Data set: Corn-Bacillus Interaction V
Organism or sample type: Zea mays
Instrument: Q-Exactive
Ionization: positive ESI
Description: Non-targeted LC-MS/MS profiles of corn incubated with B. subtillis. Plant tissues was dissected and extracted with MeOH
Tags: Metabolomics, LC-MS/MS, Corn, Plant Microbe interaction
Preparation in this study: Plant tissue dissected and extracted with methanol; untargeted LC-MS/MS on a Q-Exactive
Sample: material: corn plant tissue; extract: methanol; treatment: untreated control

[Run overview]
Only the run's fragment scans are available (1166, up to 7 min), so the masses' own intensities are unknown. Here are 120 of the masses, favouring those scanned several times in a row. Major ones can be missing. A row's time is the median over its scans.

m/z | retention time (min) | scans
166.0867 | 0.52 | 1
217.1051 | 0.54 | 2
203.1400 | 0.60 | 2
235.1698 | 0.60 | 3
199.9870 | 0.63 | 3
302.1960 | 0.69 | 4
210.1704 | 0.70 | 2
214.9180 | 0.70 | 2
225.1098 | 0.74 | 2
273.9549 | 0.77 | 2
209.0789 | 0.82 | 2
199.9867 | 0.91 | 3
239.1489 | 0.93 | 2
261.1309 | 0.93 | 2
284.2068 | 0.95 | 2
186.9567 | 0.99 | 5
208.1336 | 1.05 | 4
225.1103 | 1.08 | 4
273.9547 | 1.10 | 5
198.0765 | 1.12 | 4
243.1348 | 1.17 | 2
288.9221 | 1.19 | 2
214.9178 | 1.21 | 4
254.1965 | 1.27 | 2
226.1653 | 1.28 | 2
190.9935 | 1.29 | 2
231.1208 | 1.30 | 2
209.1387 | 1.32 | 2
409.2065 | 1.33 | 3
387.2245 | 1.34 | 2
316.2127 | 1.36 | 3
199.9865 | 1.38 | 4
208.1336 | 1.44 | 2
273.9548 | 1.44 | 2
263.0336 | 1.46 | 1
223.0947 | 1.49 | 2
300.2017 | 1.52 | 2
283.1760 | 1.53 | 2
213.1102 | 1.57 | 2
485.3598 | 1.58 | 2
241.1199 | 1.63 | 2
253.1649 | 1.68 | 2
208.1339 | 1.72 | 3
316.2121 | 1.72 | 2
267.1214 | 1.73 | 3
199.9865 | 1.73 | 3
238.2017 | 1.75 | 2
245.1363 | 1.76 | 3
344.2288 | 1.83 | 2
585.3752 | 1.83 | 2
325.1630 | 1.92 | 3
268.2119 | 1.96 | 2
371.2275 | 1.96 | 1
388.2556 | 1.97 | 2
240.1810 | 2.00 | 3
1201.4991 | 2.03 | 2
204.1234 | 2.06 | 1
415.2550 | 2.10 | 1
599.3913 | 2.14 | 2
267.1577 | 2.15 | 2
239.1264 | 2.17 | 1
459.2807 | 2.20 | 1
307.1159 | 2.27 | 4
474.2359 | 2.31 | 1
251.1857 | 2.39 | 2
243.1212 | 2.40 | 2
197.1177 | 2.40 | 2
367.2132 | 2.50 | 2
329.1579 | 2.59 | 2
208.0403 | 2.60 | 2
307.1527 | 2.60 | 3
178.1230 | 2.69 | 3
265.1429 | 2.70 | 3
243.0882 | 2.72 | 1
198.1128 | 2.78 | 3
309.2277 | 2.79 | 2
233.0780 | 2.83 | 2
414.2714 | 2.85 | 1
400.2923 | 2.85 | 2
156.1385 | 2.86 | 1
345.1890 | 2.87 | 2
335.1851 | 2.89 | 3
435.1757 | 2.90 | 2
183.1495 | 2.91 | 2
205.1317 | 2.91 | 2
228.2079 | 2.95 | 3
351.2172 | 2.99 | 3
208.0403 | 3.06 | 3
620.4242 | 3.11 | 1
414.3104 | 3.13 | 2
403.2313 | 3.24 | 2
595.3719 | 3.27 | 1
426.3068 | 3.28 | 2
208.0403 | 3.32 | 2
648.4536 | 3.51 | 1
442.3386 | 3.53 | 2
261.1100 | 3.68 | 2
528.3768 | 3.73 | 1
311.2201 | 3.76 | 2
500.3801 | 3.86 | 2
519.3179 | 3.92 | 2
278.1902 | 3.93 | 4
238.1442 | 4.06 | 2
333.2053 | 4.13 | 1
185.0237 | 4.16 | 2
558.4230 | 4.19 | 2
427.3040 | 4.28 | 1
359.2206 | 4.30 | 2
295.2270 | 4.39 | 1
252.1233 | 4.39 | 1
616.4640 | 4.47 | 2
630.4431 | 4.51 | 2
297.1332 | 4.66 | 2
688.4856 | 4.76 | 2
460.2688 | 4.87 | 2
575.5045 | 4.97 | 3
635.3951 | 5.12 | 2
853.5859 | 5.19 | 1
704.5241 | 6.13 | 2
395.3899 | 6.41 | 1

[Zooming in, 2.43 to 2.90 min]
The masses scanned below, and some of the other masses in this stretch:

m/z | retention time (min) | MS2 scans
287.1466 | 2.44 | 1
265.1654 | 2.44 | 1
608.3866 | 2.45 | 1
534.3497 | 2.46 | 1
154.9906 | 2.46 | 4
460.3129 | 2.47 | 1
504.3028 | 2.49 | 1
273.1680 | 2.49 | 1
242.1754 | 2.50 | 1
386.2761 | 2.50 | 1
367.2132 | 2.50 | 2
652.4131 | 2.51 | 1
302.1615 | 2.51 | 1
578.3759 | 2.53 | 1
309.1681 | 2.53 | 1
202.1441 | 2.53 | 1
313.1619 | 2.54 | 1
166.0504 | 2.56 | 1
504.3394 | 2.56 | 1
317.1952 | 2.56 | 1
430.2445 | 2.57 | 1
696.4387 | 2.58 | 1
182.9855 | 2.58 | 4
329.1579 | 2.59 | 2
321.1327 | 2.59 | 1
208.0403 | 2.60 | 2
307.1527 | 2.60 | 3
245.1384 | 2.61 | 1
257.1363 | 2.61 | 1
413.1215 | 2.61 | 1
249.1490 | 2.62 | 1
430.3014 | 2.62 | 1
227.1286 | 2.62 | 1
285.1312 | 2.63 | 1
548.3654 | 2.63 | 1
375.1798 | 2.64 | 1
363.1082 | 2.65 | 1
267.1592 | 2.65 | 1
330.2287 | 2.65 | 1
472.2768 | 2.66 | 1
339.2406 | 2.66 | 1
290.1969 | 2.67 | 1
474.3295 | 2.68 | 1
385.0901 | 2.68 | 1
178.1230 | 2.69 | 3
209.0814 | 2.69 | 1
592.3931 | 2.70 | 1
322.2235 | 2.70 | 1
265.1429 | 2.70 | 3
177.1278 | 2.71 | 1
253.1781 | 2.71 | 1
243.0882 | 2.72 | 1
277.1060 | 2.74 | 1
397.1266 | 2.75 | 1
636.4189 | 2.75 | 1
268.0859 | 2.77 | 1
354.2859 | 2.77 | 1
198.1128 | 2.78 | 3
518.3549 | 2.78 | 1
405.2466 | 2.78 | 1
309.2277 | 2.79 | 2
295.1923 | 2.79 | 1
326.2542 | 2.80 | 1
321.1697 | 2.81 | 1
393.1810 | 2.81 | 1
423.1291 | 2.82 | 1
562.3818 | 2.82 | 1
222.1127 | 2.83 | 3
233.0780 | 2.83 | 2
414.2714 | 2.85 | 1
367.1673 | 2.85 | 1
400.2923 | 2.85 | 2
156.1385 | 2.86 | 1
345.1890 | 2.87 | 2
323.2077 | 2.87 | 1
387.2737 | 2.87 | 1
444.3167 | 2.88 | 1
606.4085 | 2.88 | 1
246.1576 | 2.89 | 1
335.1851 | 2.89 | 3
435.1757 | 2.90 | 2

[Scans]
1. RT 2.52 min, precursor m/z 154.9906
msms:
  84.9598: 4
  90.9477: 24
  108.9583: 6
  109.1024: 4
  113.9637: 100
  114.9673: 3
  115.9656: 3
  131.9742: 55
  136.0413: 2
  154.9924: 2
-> Reads as inorganic or metal-containing ion. Estimated probability 0.80.

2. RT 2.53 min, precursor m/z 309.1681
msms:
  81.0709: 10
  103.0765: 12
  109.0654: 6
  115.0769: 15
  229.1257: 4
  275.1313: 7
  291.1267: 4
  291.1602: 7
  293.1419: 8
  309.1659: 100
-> By mass alone: 109.0654 C7H9O+, 103.0765 C5H11O2+, 81.0709 C6H9+. Formula: undetermined. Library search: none.

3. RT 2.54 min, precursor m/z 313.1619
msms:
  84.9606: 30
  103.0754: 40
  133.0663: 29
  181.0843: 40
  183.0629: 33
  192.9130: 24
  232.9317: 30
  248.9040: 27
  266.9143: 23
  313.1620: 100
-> Formula: undetermined. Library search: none.

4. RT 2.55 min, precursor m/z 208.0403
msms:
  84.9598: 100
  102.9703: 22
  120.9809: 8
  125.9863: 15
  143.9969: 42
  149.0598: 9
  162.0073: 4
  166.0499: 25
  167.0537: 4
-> Probably not a sample metabolite as such: calcium adduct ion, CaC7H10N3O2+. This scan alone may not settle the call. Estimated probability 0.74.

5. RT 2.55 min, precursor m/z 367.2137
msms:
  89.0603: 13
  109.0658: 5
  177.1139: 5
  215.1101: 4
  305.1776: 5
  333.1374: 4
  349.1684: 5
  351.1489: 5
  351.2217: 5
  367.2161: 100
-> By mass alone: 109.0658 C7H9O+, 89.0603 C4H9O2+. Commonly read as 89.0603 (polyethylene glycol unit), though other structures fit. Formula: undetermined. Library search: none.

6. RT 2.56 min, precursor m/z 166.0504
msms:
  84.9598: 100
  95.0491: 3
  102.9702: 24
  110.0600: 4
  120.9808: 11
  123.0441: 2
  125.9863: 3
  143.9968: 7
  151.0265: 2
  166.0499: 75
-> Probably not a sample metabolite as such: calcium adduct ion, CaC2H12N3O3+. Estimated probability 0.59.

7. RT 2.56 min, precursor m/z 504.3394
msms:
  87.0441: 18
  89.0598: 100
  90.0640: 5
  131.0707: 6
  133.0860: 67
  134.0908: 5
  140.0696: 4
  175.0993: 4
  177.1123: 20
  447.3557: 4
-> Tentatively CCOCCOCCOCCOCCOCCOCCOCCOCCOCCOCCO (C22H46O11, [M+NH4]+). Estimated probability 0.62. Class: Organooxygen compounds.
Peak formulas, by exact mass:
- 177.1123: C8H17O4+
- 133.0860: C6H13O3+
- 131.0707: C6H11O3+
- 89.0598: C4H9O2+
- 87.0441: C4H7O2+
Possible structures for C22H46O11 [M+NH4]+ (probability):
- CCOCCOCCOCCOCCOCCOCCOCCOCCOCCOCCO (62%)
- OCCOCCOCCOCCOCCCCOCCOCCOCCOCCOCCO (3%)
- not listed (35%)

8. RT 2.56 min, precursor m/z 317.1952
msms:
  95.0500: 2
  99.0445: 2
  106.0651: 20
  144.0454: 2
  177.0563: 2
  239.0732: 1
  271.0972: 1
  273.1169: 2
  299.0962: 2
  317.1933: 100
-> By mass alone: 106.0651 C7H8N+, 95.0500 C6H7O+. Formula: undetermined. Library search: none.

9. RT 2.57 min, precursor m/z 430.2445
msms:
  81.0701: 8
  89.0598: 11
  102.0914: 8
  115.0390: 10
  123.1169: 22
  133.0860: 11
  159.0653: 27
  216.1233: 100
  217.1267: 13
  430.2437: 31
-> Likely COC(=O)CCC(=O)OCCN1C(C)(C)CC(OC(=O)CCC(=O)OC)CC1(C)C (C21H35NO8, [M+H]+). Estimated probability 0.78. Class: Carboxylic acids and derivatives.
Peak formulas, by exact mass:
- 430.2437: C21H36NO8+ precursor
- 216.1233: C10H18NO4+
- 159.0653: C7H11O4+
- 133.0860: C6H13O3+
- 123.1169: C9H15+
- 115.0390: C5H7O3+
- 102.0914: C5H12NO+
- 89.0598: C4H9O2+
- 81.0701: C6H9+
Possible structures for C21H35NO8 [M+H]+ (probability):
- COC(=O)CCC(=O)OCCN1C(C)(C)CC(OC(=O)CCC(=O)OC)CC1(C)C (78%)
- not listed (22%)

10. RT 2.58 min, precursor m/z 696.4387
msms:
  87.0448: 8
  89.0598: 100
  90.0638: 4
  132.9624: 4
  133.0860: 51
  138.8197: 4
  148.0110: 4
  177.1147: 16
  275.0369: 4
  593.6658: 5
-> Likely HO-PEG15-OH, OCCOCCOCCOCCOCCOCCOCCOCCOCCOCCOCCOCCOCCOCCOCCO (C30H62O16, [M+NH4]+). Estimated probability 0.87. Class: Organooxygen compounds.
Peak formulas, by exact mass:
- 177.1147: C11H15NO+•
- 133.0860: C6H13O3+
- 89.0598: C4H9O2+
- 87.0448: C4H7O2+
Possible structures for C30H62O16 [M+NH4]+ (probability):
- HO-PEG15-OH, OCCOCCOCCOCCOCCOCCOCCOCCOCCOCCOCCOCCOCCOCCOCCO (87%)
- not listed (13%)

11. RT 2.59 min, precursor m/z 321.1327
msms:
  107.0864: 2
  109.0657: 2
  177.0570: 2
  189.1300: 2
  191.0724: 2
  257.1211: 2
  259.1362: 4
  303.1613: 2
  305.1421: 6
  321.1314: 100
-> Composition C17H21O6+; not identified further. This scan alone may not settle the call.

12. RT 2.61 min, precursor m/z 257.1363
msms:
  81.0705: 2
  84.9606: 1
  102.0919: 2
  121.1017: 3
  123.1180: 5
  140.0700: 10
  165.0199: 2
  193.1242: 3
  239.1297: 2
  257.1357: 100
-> By mass alone: 121.1017 C9H13+, 102.0919 C5H12NO+, 81.0705 C6H9+. Formula: undetermined. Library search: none.

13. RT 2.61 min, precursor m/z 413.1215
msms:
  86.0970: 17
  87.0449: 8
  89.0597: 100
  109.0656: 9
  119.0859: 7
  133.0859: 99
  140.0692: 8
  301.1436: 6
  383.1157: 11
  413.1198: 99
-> By mass alone: 119.0859 C9H11+, 109.0656 C7H9O+, 89.0597 C4H9O2+, 87.0449 C4H7O2+, 86.0970 C5H12N+. Commonly read as 89.0597 (polyethylene glycol unit), 86.0970 (leucine or isoleucine immonium), though other structures fit. Formula: undetermined. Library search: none.

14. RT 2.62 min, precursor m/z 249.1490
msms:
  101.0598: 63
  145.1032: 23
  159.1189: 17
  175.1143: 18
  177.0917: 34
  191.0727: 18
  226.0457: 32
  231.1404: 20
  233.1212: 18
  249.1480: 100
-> Composition C15H21O3+; not identified further.

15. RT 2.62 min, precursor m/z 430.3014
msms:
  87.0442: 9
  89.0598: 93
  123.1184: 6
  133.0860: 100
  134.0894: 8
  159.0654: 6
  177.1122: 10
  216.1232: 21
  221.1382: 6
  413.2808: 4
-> Ion formula probably C19H44NO9+. Estimated probability 0.54.
Peak formulas, by exact mass:
- 221.1382: C10H21O5+
- 216.1232: C10H18NO4+
- 177.1122: C8H17O4+
- 159.0654: C7H11O4+
- 133.0860: C6H13O3+
- 89.0598: C4H9O2+
- 87.0442: C4H7O2+

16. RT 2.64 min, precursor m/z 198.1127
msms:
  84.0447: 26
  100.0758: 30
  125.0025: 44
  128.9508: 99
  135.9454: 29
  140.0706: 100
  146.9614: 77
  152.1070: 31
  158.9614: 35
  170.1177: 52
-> Ion formula probably C10H16NO3+. This spectrum alone may not be enough to confirm it. Some main peaks are unassigned, so the spectrum may be mixed.

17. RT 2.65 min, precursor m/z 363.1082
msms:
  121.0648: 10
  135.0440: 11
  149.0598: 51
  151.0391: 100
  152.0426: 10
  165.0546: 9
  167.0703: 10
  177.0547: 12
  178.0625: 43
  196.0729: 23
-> Likely formula C18H18O8 ([M+H]+, ion C18H19O8+). Estimated probability 0.88.
Peak formulas, by exact mass:
- 196.0729: C10H12O4+•
- 178.0625: C10H10O3+•
- 177.0547: C10H9O3+ loss of C8H10O5
- 167.0703: C9H11O3+ loss of C9H8O5
- 165.0546: C9H9O3+ loss of C9H10O5
- 151.0391: C8H7O3+
- 149.0598: C9H9O2+
- 135.0440: C8H7O2+
- 121.0648: C8H9O+
Possible structures for C18H18O8 [M+H]+ (probability):
- COc1cc(C(=O)C(CO)Oc2ccc(C(=O)O)cc2OC)ccc1O (in silico) (18%)
- not listed (82%)

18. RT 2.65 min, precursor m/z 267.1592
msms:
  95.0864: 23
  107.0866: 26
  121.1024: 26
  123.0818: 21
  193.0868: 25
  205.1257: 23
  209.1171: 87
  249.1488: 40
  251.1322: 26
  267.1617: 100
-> Neutral losses: H2O to 249.1488, C6H10O4 to 121.1024. Candidate ion formulas, none certain: C15H23O4+, score 0.89. Under C15H23O4+: assigned product ions: 249.1488 C15H21O3+, 209.1171 C12H17O3+, 193.0868 C11H13O3+, 121.1024 C9H13+, 107.0866 C8H11+, 95.0864 C7H11+. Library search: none.

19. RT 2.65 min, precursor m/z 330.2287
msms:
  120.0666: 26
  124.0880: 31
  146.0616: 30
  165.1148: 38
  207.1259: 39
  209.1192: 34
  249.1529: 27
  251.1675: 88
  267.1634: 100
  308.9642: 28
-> Ion formula probably C17H32NO5+.

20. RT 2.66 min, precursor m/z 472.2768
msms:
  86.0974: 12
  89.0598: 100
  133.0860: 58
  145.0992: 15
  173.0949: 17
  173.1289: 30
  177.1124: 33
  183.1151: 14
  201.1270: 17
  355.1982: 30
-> Likely formula C20H38O11 ([M+NH4]+, ion C20H42NO11+). Estimated probability 0.77.
Peak formulas, by exact mass:
- 355.1982: C15H31O9+ loss of C5H11NO2
- 201.1270: C14H17O+
- 177.1124: C8H17O4+
- 173.0949: C12H13O+
- 133.0860: C6H13O3+
- 89.0598: C4H9O2+

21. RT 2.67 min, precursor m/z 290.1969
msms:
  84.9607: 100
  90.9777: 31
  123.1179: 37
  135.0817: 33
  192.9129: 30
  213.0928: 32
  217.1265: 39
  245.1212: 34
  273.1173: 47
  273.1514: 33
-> Ion formula probably C14H28NO5+. This scan alone may not settle the call. Some main peaks are unassigned, so the spectrum may be mixed.

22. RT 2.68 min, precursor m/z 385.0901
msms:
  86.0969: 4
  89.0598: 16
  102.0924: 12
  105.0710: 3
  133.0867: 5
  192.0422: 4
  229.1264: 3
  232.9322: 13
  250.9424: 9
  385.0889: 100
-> Comes out with scan 17, and the two masses fit one molecule, C18H18O8, as [M+H]+ there and [M+Na]+ here. Without that clue: By mass alone: 133.0867 C6H13O3+, 105.0710 C8H9+, 102.0924 C5H12NO+, 89.0598 C4H9O2+, 86.0969 C5H12N+. Commonly read as 133.0867 (polyethylene glycol unit), 89.0598 (polyethylene glycol unit), 86.0969 (leucine or isoleucine immonium), though other structures fit. Formula: undetermined. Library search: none.

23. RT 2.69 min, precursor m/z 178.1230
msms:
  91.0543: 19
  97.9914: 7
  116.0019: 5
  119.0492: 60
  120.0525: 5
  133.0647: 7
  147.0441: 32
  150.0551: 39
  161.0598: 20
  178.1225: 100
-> Composition C11H16NO+; not identified further.

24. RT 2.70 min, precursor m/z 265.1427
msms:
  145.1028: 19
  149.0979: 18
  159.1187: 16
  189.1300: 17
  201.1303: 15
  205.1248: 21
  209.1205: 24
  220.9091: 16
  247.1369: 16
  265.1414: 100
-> Ion formula probably C15H21O4+. This scan alone may not settle the call. Some main peaks are unassigned, so the spectrum may be mixed.

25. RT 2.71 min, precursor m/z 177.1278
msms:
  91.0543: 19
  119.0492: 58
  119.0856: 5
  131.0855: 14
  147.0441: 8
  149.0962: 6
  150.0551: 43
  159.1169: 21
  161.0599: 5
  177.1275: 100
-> Likely formula C12H16O ([M+H]+, ion C12H17O+). Estimated probability 0.82.
Peak formulas, by exact mass:
- 177.1275: C12H17O+ precursor
- 159.1169: C12H15+ loss of H2O
- 149.0962: C10H13O+ loss of C2H4
- 131.0855: C10H11+ loss of C2H6O
- 119.0856: C9H11+ loss of C3H6O
- 119.0492: C8H7O+ loss of C4H10
- 91.0543: C7H7+ loss of C5H10O

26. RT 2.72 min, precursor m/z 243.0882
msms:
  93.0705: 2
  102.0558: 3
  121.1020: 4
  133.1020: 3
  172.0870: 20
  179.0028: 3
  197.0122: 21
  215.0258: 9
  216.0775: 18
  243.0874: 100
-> Likely lumichrome, Cc1cc2nc3[nH]c(=O)[nH]c(=O)c3nc2cc1C (C12H10N4O2, [M+H]+).

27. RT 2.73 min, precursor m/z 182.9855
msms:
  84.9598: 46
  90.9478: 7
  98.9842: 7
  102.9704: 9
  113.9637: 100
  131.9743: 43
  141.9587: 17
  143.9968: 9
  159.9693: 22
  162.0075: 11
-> Reads as inorganic or metal-containing ion. Estimated probability 0.80.

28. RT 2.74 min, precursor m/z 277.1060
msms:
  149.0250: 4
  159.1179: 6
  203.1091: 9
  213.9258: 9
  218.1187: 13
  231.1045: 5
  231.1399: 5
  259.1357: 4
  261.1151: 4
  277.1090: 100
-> Formula: undetermined. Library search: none.

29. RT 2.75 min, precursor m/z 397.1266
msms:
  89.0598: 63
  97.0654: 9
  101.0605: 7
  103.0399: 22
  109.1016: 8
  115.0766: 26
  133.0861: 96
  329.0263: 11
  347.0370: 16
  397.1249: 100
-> By mass alone: 115.0766 C6H11O2+, 109.1016 C8H13+, 103.0399 C4H7O3+, 101.0605 C5H9O2+, 97.0654 C6H9O+, 89.0598 C4H9O2+. Commonly read as 89.0598 (polyethylene glycol unit), though other structures fit. Formula: undetermined. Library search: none.

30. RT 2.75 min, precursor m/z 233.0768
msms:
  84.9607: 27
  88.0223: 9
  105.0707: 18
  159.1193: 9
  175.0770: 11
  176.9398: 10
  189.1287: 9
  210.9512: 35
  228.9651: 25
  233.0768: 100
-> Ion formula probably C11H14NaO4+. This spectrum alone may not be enough to confirm it.

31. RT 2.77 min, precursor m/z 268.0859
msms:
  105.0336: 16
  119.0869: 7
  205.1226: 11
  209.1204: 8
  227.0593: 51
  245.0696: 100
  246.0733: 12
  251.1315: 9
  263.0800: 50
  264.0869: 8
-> Reads as metal adduct ion. Estimated probability 0.55.

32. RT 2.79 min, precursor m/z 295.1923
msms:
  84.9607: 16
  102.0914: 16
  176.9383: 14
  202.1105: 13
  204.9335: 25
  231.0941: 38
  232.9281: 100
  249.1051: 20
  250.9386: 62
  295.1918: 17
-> Formula: undetermined. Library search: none.

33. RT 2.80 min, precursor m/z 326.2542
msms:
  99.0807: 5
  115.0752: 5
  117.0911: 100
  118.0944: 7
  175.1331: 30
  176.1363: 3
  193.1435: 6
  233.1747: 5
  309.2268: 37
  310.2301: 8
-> Tentatively PPG (5), CC(O)COC(C)COC(C)COC(C)COC(C)CO or a related isomer (C15H32O6, [M+NH4]+). Estimated probability 0.56. Class: Organooxygen compounds.
Peak formulas, by exact mass:
- 309.2268: C15H33O6+ loss of NH3
- 233.1747: C12H25O4+
- 193.1435: C9H21O4+ loss of C6H15NO2
- 175.1331: C9H19O3+
- 117.0911: C6H13O2+
- 115.0752: C6H11O2+
- 99.0807: C6H11O+
Possible structures for C15H32O6 [M+NH4]+ (probability):
- PPG (5), CC(O)COC(C)COC(C)COC(C)COC(C)CO (33%)
- OCCCOCCCOCCCOCCCOCCCO (22%)
- CC(O)COCC(C)OCC(C)OCC(C)OCC(C)O (in silico) (6%)
- CC(O)COC(C)COCC(C)OCC(C)OCC(C)O (4%)
- CC(O)COCC(C)OC(C)COCC(C)OC(C)CO (3%)
- not listed (32%)

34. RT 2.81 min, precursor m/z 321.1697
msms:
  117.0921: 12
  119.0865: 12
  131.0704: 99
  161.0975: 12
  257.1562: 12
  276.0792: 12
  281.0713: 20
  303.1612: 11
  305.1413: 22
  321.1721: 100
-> Ion formula probably C18H25O5+. Estimated probability 0.83.
Peak formulas, by exact mass:
- 321.1721: C18H25O5+ precursor
- 303.1612: C18H23O4+ loss of H2O
- 131.0704: C6H11O3+ loss of C12H14O2
- 119.0865: C9H11+
- 117.0921: C6H13O2+

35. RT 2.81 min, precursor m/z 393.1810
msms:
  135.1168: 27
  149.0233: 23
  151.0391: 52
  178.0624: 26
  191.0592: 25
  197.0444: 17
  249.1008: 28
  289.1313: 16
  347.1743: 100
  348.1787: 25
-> Neutral losses: CH2O2 to 347.1743. By mass alone: 135.1168 C10H15+. Formula: undetermined. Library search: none.

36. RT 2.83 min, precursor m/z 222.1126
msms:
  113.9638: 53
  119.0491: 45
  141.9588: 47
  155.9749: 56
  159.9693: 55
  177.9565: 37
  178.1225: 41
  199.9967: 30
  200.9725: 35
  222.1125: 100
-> Composition C12H16NO3+; not identified further. This scan alone may not settle the call. Some main peaks are unassigned, so the spectrum may be mixed.

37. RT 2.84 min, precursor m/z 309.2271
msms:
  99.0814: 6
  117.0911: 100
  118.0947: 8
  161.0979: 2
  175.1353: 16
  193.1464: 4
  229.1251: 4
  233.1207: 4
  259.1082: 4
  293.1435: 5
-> Comes out with scan 33, and together they fit one molecule, C15H32O6, as [M+NH4]+ there and [M+H]+ here. That would make the ion C15H33O6+.
Peak formulas, by exact mass:
- 117.0911: C6H13O2+ loss of C9H20O4
- 99.0814: C6H11O+
Possible structures for C15H32O6 [M+H]+ (probability):
- PPG (5), CC(O)COC(C)COC(C)COC(C)COC(C)CO (20%)
- OCCCOCCCOCCCOCCCOCCCO (7%)
- CC(O)COCC(C)OC(C)COCC(C)OC(C)CO (3%)
- not listed (70%)

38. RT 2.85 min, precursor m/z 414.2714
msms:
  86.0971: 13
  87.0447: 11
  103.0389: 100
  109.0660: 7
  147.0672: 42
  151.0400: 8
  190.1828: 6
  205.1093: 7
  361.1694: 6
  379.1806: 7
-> Ion formula probably C18H40NO9+. Estimated probability 0.61.
Peak formulas, by exact mass:
- 151.0400: C8H7O3+
- 109.0660: C7H9O+
- 103.0389: C4H7O3+
- 87.0447: C4H7O2+

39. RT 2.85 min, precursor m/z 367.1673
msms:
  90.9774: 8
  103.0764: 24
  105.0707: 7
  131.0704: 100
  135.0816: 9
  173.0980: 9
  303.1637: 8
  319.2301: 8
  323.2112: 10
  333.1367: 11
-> By mass alone: 135.0816 C9H11O+, 105.0707 C8H9+, 103.0764 C5H11O2+. Formula: undetermined. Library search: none.

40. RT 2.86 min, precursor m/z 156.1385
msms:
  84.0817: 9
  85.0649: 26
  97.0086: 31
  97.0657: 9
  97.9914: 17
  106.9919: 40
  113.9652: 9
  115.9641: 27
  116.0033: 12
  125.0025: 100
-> Ion formula probably C9H18NO+. Possibly formed in the source. Some main peaks are unassigned, so the spectrum may be mixed.

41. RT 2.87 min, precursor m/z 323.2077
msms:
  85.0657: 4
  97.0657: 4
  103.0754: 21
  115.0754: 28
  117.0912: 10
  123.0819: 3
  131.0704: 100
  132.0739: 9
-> Likely formula C15H30O7 ([M+H]+, ion C15H31O7+). This ion alone may not settle the call. Estimated probability 0.81.
Peak formulas, by exact mass:
- 131.0704: C6H11O3+ loss of C9H20O4
- 117.0912: C6H13O2+
- 115.0754: C6H11O2+
- 103.0754: C5H11O2+
- 97.0657: C6H9O+
- 85.0657: C5H9O+

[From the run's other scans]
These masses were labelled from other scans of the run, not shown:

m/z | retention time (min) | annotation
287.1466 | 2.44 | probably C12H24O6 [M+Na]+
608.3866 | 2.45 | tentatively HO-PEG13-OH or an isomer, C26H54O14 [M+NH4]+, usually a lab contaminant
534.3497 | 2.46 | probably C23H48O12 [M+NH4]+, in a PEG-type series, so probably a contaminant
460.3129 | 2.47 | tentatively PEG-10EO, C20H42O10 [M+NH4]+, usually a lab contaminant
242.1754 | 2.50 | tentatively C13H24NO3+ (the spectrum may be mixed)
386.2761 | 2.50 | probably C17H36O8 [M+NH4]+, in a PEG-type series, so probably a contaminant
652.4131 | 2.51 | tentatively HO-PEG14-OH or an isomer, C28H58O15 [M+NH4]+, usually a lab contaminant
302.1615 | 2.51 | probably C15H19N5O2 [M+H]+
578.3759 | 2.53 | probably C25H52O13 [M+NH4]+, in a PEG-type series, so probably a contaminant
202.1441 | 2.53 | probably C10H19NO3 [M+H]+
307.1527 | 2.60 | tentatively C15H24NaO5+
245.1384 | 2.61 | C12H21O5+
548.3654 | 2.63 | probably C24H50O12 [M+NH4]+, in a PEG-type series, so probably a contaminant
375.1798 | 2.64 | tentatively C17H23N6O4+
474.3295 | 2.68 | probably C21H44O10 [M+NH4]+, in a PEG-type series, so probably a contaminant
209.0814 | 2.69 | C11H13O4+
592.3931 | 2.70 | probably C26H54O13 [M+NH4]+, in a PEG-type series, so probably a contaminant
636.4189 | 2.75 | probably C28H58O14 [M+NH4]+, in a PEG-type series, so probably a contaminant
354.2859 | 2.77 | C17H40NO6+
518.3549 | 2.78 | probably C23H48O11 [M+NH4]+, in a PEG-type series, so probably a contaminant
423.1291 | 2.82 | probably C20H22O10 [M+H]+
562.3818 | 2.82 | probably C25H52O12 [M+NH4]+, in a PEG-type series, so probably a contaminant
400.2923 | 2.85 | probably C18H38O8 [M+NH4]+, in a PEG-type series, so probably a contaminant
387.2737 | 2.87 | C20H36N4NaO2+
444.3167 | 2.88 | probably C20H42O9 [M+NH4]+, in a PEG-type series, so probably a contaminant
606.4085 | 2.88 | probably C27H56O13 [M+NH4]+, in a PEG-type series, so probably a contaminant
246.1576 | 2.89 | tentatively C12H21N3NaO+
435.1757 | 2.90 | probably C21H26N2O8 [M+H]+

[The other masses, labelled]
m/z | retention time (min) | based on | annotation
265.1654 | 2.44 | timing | probably [M+H]+ of the molecule that gives 287.1466 (C12H24O6)
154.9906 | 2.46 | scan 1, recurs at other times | probably an inorganic or metal-containing ion (perhaps background, or a peak's tail)
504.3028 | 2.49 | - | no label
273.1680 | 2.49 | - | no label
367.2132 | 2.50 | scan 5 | no label
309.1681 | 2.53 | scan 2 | no label
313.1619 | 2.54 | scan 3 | no label
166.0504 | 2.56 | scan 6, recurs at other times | probably a calcium adduct ion (perhaps background, or a peak's tail)
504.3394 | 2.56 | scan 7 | tentatively CCOCCOCCOCCOCCOCCOCCOCCOCCOCCOCCO, C22H46O11 [M+NH4]+, usually a lab contaminant
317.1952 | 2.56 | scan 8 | no label
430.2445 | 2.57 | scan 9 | likely COC(=O)CCC(=O)OCCN1C(C)(C)CC(OC(=O)CCC(=O)OC)CC1(C)C, C21H35NO8 [M+H]+, usually a lab contaminant
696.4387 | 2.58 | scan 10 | likely HO-PEG15-OH, C30H62O16 [M+NH4]+, usually a lab contaminant
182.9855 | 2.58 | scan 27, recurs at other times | probably an inorganic or metal-containing ion (perhaps background, or a peak's tail)
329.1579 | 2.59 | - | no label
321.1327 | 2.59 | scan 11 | probably C17H21O6+
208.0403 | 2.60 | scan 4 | probably a calcium adduct ion
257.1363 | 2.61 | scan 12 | no label
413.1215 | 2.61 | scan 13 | no label
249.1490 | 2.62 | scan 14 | probably C15H21O3+
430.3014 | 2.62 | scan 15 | tentatively C19H44NO9+, in a PEG-type series, so probably a contaminant
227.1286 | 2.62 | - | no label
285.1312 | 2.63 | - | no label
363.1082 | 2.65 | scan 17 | probably C18H18O8 [M+H]+
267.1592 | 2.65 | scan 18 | no label
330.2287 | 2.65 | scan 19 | tentatively C17H32NO5+
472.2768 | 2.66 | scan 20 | probably C20H38O11 [M+NH4]+
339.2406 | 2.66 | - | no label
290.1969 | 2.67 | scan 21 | tentatively C14H28NO5+ (the spectrum may be mixed)
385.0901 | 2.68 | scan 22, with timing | probably [M+Na]+ of the molecule that gives 363.1082 (C18H18O8)
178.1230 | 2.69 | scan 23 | probably C11H16NO+
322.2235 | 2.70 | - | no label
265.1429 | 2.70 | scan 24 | tentatively C15H21O4+ (the spectrum may be mixed)
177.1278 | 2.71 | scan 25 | probably C12H16O [M+H]+
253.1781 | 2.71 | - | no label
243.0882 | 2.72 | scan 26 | likely lumichrome, C12H10N4O2 [M+H]+
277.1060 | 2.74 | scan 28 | no label
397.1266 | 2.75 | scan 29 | no label
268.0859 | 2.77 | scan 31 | probably a metal adduct ion
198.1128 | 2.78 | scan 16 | tentatively C10H16NO3+ (the spectrum may be mixed)
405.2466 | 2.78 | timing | probably [M+Na]+ of the molecule that gives 400.2923 (C18H38O8), in a PEG-type series, so probably a contaminant
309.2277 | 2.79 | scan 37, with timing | probably [M+H]+ of the molecule that gives 326.2542 (tentatively PPG (5) or an isomer), usually a lab contaminant
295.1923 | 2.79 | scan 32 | no label
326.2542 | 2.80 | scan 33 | tentatively PPG (5) or an isomer, C15H32O6 [M+NH4]+, usually a lab contaminant
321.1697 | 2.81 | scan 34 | tentatively C18H25O5+
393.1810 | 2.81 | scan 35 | no label
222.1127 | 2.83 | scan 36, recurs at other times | probably C12H16NO3+ (the spectrum may be mixed) (perhaps background, or a peak's tail)
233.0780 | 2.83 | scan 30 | tentatively C11H14NaO4+
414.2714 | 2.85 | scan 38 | tentatively C18H40NO9+
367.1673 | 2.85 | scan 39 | no label
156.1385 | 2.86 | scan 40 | tentatively C9H18NO+ (the spectrum may be mixed)
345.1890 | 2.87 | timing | probably [M+Na]+ of the molecule that gives 323.2077 (C15H30O7)
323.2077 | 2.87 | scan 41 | probably C15H30O7 [M+H]+
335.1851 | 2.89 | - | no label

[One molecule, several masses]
- At 2.44 min, 2 masses probably come from one molecule, C12H24O6: 287.1466 [M+Na]+ and 265.1654 [M+H]+.
- At 2.65 min, 2 masses probably come from one molecule, C18H18O8: 363.1082 [M+H]+ and 385.0901 [M+Na]+.
- At 2.80 min, 2 masses probably come from one molecule, tentatively PPG (5) or an isomer (C15H32O6), usually a lab contaminant: 326.2542 [M+NH4]+ and 309.2277 [M+H]+.
- At 2.85 min, 2 masses probably come from one molecule, C18H38O8, in a PEG-type series, so probably a contaminant: 400.2923 [M+NH4]+ and 405.2466 [M+Na]+.
- At 2.87 min, 2 masses probably come from one molecule, C15H30O7: 323.2077 [M+H]+ and 345.1890 [M+Na]+.